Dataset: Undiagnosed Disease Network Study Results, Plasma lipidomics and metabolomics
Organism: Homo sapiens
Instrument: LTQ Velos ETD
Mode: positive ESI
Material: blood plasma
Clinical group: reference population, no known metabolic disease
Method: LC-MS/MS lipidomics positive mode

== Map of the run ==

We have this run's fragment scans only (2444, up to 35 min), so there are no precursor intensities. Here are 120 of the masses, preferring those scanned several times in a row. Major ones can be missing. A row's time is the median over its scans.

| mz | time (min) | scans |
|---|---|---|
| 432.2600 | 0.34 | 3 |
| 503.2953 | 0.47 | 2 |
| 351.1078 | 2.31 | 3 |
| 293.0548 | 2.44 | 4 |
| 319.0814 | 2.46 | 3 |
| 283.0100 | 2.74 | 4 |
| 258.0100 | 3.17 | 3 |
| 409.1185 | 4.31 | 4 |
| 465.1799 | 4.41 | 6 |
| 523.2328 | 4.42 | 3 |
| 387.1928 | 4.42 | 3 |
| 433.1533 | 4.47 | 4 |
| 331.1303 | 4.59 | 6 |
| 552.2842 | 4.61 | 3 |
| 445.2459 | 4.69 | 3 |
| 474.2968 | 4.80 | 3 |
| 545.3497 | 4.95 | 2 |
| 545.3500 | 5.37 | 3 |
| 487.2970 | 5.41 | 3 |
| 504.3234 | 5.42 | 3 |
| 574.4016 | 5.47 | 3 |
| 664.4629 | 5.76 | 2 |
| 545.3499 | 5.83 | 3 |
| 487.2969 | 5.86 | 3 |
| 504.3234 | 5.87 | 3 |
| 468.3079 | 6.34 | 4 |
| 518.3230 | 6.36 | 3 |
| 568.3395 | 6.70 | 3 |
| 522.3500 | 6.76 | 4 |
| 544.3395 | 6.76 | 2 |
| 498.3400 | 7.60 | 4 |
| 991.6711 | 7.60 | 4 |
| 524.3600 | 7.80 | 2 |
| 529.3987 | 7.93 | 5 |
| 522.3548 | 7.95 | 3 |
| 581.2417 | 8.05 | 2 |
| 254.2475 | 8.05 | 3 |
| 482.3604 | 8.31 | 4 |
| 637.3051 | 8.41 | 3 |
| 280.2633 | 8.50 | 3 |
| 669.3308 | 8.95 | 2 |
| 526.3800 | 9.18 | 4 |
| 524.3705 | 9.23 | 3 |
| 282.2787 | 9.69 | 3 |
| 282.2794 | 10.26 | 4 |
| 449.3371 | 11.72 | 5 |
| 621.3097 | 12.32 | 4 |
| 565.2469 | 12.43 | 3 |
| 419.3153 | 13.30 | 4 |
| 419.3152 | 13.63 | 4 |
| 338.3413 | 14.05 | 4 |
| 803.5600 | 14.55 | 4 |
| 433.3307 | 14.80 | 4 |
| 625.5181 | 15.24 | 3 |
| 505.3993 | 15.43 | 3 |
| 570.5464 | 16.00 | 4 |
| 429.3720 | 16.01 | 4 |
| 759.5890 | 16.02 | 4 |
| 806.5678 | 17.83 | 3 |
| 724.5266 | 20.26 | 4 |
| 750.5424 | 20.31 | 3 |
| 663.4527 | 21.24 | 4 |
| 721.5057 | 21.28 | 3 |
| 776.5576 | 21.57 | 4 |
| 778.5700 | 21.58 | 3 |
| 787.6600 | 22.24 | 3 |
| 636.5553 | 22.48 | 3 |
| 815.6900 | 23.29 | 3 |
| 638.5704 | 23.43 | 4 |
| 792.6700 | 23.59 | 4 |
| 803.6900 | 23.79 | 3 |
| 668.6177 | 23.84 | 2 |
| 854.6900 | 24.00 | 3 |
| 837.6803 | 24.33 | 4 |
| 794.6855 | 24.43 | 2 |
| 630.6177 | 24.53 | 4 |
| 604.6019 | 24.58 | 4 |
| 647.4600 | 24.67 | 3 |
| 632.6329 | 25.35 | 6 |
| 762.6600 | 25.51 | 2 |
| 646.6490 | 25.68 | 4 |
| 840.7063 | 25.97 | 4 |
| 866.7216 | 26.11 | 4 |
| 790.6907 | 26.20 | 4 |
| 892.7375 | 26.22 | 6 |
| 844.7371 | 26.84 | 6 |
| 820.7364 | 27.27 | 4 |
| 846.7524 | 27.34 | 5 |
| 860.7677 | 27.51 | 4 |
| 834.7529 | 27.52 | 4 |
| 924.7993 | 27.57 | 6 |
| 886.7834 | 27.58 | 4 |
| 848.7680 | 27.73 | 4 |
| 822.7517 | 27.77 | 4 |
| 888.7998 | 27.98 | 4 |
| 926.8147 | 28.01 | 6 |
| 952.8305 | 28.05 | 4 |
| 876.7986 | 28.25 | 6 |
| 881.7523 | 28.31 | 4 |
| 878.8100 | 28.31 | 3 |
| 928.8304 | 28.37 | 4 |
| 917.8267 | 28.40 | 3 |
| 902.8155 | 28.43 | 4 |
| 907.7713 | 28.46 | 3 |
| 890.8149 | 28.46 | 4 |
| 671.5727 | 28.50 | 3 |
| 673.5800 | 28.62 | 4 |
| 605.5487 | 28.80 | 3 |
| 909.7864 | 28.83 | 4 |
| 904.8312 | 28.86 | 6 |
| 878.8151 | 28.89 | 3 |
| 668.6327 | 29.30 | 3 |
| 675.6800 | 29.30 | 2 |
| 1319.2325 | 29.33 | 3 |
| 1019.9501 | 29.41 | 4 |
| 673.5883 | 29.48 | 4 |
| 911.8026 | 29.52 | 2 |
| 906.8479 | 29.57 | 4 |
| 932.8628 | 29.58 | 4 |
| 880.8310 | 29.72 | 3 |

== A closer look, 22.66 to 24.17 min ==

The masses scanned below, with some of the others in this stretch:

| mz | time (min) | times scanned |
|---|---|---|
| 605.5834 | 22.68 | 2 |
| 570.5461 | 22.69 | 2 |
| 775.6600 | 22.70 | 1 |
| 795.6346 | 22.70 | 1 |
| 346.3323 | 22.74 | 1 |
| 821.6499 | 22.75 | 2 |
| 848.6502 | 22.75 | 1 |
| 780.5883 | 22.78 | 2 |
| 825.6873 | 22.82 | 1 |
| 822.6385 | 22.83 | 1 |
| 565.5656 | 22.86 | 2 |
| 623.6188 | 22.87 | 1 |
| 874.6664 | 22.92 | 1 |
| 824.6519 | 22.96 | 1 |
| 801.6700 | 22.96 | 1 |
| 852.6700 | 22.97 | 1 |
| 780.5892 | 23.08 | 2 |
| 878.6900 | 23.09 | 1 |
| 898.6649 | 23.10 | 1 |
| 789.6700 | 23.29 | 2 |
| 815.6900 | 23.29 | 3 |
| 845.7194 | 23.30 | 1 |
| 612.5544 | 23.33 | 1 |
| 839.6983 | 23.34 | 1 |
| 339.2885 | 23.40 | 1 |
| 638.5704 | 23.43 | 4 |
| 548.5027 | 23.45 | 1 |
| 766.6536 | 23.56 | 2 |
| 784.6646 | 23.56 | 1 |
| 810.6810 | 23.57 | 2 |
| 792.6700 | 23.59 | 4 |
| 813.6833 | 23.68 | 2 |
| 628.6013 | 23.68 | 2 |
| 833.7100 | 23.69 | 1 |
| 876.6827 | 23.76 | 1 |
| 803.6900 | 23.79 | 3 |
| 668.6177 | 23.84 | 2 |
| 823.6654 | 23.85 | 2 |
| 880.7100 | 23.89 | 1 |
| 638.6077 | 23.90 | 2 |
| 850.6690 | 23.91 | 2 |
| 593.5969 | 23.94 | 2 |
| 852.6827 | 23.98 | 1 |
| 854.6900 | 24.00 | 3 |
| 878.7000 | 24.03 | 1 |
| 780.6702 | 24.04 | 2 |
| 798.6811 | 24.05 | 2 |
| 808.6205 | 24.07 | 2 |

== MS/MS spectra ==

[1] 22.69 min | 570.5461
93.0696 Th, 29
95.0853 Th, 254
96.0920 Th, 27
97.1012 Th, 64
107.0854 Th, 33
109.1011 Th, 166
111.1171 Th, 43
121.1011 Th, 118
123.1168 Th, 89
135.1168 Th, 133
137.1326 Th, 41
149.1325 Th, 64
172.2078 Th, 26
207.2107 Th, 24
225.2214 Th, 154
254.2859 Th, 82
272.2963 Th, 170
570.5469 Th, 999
Best ion formula, uncertain: C35H72NO4+. A better scan would help confirm this. Confidence 0.76.
Peak formulas, by exact mass:
  93.0696 C7H9+
  95.0853 C7H11+
  97.1012 C7H13+
  107.0854 C8H11+
  109.1011 C8H13+
  111.1171 C8H15+
  121.1011 C9H13+
  123.1168 C9H15+
  135.1168 C10H15+
  137.1326 C10H17+
  149.1325 C11H17+
  207.2107 C15H27+
  225.2214 C15H29O+
  570.5469 C35H72NO4+ (precursor)

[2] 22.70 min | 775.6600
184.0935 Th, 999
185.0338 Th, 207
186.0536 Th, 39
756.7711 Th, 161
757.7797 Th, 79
Best ion formula, uncertain: C44H90N2O6P+. What was isolated is the M+2 isotope of that ion.

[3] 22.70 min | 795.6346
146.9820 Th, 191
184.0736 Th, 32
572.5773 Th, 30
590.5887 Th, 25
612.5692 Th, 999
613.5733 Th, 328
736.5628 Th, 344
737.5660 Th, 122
Ion C44H89N2NaO6P+, likely [M+Na]+ of C44H89N2O6P; structure open. Confidence 0.78. Class: Sphingolipids.
Peak formulas, by exact mass:
  146.9820 C2H5NaO4P+
  736.5628 C41H80NNaO6P+ loss of C3H9N

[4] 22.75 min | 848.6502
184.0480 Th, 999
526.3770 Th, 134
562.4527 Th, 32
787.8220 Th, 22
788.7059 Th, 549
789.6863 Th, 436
Best ion formula, uncertain: C50H91NO7P+. A better scan would help confirm this.

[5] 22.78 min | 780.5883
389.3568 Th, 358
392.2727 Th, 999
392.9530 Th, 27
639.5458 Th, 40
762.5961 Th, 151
A weak lead: PE 40:3, C45H84NO8P, [M+H-H2O]+. A better scan would help confirm this. Confidence 0.66.
Peak formulas, by exact mass:
  639.5458 C39H76O4P+

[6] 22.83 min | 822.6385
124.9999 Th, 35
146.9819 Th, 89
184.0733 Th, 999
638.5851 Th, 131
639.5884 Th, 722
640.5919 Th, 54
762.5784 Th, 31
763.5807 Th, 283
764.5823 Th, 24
A weak lead: PC O-40:5, C48H88NO7P, [M+H]+. Confidence 0.56.
Peak formulas, by exact mass:
  184.0733 C5H15NO4P+
  638.5851 C43H76NO2+
  639.5884 C47H75+

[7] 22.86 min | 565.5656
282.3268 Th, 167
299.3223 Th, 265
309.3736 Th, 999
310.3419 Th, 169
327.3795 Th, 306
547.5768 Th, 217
Best ion formula, uncertain: C36H73N2O2+. A better scan would help confirm this. Much of the strong signal is not assigned to this ion.

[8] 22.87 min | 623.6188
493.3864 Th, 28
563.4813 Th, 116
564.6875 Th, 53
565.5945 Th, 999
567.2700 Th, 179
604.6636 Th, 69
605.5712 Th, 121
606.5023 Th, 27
Likely inorganic or metal-containing ion. A better scan would help confirm this. Confidence 0.78.

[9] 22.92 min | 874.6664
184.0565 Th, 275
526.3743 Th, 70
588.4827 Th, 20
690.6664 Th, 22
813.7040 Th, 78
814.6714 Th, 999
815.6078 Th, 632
Best ion formula, uncertain: C52H93NO7P+. A better scan would help confirm this.

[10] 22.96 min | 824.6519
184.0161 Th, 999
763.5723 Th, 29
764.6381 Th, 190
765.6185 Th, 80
A weak lead: PC O-40:4, C48H90NO7P, [M+H]+. Confidence 0.57.
Peak formulas, by exact mass:
  184.0161 C7H7NO3P+
  765.6185 C46H86O6P+ loss of C2H5NO

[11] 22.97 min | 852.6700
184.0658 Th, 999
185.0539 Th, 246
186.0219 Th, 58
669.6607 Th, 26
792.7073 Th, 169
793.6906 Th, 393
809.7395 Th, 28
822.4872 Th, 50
Best ion formula, uncertain: C50H93NO7P+. What was isolated is the M+2 isotope of that ion.

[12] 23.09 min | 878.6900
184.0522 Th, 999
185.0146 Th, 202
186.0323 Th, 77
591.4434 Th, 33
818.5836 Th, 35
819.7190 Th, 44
Best ion formula, uncertain: C52H95NO7P+. What was isolated is the M+2 isotope of that ion. Confidence 0.51.

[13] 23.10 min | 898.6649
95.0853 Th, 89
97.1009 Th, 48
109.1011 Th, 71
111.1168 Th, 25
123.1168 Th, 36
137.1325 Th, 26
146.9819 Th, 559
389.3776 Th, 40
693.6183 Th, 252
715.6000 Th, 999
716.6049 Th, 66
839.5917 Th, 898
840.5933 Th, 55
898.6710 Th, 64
A weak lead: PC O-44:6, C52H94NO7P, [M+Na]+. Confidence 0.66.
Peak formulas, by exact mass:
  95.0853 C7H11+
  97.1009 C7H13+
  109.1011 C8H13+
  146.9819 C2H5NaO4P+
  389.3776 C27H49O+
  839.5917 C49H85NaO7P+ loss of C3H9N
  898.6710 C52H94NNaO7P+ (precursor)

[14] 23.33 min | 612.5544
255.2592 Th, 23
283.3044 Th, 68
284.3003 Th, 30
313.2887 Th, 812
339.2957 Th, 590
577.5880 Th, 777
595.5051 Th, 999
Ion formula C37H74NO5+; adduct and structure open. A better scan would help confirm this.

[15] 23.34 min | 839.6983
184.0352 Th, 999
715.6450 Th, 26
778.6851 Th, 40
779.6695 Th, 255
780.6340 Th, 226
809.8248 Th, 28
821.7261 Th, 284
Best ion formula, uncertain: C49H96N2O6P+. A better scan would help confirm this.

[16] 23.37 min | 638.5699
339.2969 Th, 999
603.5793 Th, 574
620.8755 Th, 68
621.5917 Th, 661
Best ion formula, uncertain: C39H76NO5+. Much of the strong signal is not assigned to this ion.

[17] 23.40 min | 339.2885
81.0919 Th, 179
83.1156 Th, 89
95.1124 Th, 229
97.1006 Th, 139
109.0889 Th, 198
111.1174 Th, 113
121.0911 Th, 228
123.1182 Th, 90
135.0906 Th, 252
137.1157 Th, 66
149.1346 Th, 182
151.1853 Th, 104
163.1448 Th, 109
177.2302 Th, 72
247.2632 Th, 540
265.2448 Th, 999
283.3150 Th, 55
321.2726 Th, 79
Best ion formula, uncertain: C21H39O3+.

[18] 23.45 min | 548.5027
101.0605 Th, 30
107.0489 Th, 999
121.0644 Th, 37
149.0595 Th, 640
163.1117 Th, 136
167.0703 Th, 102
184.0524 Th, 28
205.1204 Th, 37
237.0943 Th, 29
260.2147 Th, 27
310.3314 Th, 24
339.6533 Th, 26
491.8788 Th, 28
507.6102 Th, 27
Likely Irganox 1076, CCCCCCCCCCCCCCCCCCOC(=O)CCc1cc(C(C)(C)C)c(O)c(C(C)(C)C)c1 or a close isomer (C35H62O3, [M+NH4]+). Confidence 0.81. Class: Fatty Acyls.
Peak formulas, by exact mass:
  107.0489 C7H7O+
  149.0595 C9H9O2+
  163.1117 C11H15O+
  167.0703 C9H11O3+

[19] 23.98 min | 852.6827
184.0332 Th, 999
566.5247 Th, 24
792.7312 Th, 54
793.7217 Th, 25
Best ion formula, uncertain: C50H95NO7P+. Much of the strong signal is not assigned to this ion.

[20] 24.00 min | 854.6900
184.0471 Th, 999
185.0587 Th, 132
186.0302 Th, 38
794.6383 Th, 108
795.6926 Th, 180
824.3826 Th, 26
Best ion formula, uncertain: C50H95NO7P+. What was isolated is the M+2 isotope of that ion.

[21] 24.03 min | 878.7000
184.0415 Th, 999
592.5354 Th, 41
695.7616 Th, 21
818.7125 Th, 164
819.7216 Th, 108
Best ion formula, uncertain: C52H97NO7P+. A better scan would help confirm this. Much of the strong signal is not assigned to this ion.

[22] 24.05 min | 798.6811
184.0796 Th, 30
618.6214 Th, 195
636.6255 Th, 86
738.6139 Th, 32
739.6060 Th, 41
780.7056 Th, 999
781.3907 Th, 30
Best ion formula, uncertain: C47H92NO8+. Much of the strong signal is not assigned to this ion.

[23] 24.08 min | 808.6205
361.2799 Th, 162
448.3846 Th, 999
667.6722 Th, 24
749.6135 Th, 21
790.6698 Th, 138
Ion C47H87NO7P+, likely [M+H-H2O]+ of C47H88NO8P; structure open. Confidence 0.73.

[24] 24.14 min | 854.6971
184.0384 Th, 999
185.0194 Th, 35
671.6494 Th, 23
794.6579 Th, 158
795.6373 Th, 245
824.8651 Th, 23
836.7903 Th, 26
Best ion formula, uncertain: C50H97NO7P+. A better scan would help confirm this. Confidence 0.71.
Peak formulas, by exact mass:
  184.0384 C11H6NO2+

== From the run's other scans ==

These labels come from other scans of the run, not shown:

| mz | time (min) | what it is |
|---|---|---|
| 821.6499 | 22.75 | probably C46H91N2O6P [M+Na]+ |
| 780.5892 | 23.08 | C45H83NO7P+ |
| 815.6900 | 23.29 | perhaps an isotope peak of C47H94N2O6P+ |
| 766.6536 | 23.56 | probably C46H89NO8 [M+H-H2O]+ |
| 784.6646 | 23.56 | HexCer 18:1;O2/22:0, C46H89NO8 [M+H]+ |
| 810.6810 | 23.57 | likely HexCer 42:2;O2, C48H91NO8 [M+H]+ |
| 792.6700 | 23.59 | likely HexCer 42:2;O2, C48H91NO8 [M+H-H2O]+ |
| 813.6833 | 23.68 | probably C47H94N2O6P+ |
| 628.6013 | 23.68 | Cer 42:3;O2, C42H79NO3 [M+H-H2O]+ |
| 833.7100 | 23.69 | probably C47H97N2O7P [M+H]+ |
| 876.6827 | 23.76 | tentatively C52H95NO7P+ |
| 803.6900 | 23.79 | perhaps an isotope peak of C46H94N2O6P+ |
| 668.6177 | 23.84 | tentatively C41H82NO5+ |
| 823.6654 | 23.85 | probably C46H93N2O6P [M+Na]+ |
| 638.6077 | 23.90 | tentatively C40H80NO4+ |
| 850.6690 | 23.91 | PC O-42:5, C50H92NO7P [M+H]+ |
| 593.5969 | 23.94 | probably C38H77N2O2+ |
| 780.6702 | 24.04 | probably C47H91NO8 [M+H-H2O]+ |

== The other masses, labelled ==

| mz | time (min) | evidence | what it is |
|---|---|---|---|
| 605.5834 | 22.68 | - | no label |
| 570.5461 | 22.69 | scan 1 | tentatively C35H72NO4+ |
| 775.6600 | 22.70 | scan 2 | perhaps an isotope peak of C44H90N2O6P+ |
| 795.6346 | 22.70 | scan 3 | probably C44H89N2O6P [M+Na]+ |
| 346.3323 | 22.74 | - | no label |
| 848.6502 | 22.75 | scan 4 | tentatively C50H91NO7P+ |
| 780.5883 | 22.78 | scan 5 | tentatively PE 40:3, C45H84NO8P [M+H-H2O]+ |
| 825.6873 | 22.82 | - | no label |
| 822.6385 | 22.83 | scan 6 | tentatively PC O-40:5, C48H88NO7P [M+H]+ |
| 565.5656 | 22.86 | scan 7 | tentatively C36H73N2O2+ (the spectrum may be mixed) |
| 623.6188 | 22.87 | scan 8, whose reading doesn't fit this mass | no label |
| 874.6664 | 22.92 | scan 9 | tentatively C52H93NO7P+ |
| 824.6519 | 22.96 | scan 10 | tentatively PC O-40:4, C48H90NO7P [M+H]+ |
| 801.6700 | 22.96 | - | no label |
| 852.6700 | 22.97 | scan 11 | perhaps an isotope peak of C50H93NO7P+ |
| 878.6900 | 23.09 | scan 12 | perhaps an isotope peak of C52H95NO7P+ |
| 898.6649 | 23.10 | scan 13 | tentatively PC O-44:6, C52H94NO7P [M+Na]+ |
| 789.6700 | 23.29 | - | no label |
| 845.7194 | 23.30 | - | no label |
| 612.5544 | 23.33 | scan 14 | probably C37H74NO5+ |
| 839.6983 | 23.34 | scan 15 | tentatively C49H96N2O6P+ |
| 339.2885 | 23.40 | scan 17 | tentatively C21H39O3+ |
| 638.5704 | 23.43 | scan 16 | tentatively C39H76NO5+ (the spectrum may be mixed) |
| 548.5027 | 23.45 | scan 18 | likely Irganox 1076 or an isomer, C35H62O3 [M+NH4]+, usually a lab contaminant |
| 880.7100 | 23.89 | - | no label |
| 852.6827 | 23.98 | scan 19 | tentatively C50H95NO7P+ (the spectrum may be mixed) |
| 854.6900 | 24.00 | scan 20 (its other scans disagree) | perhaps an isotope peak of C50H95NO7P+ |
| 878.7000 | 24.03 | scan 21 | tentatively C52H97NO7P+ (the spectrum may be mixed) |
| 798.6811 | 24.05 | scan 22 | tentatively C47H92NO8+ (the spectrum may be mixed) |
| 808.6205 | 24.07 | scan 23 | probably C47H88NO8P [M+H-H2O]+ |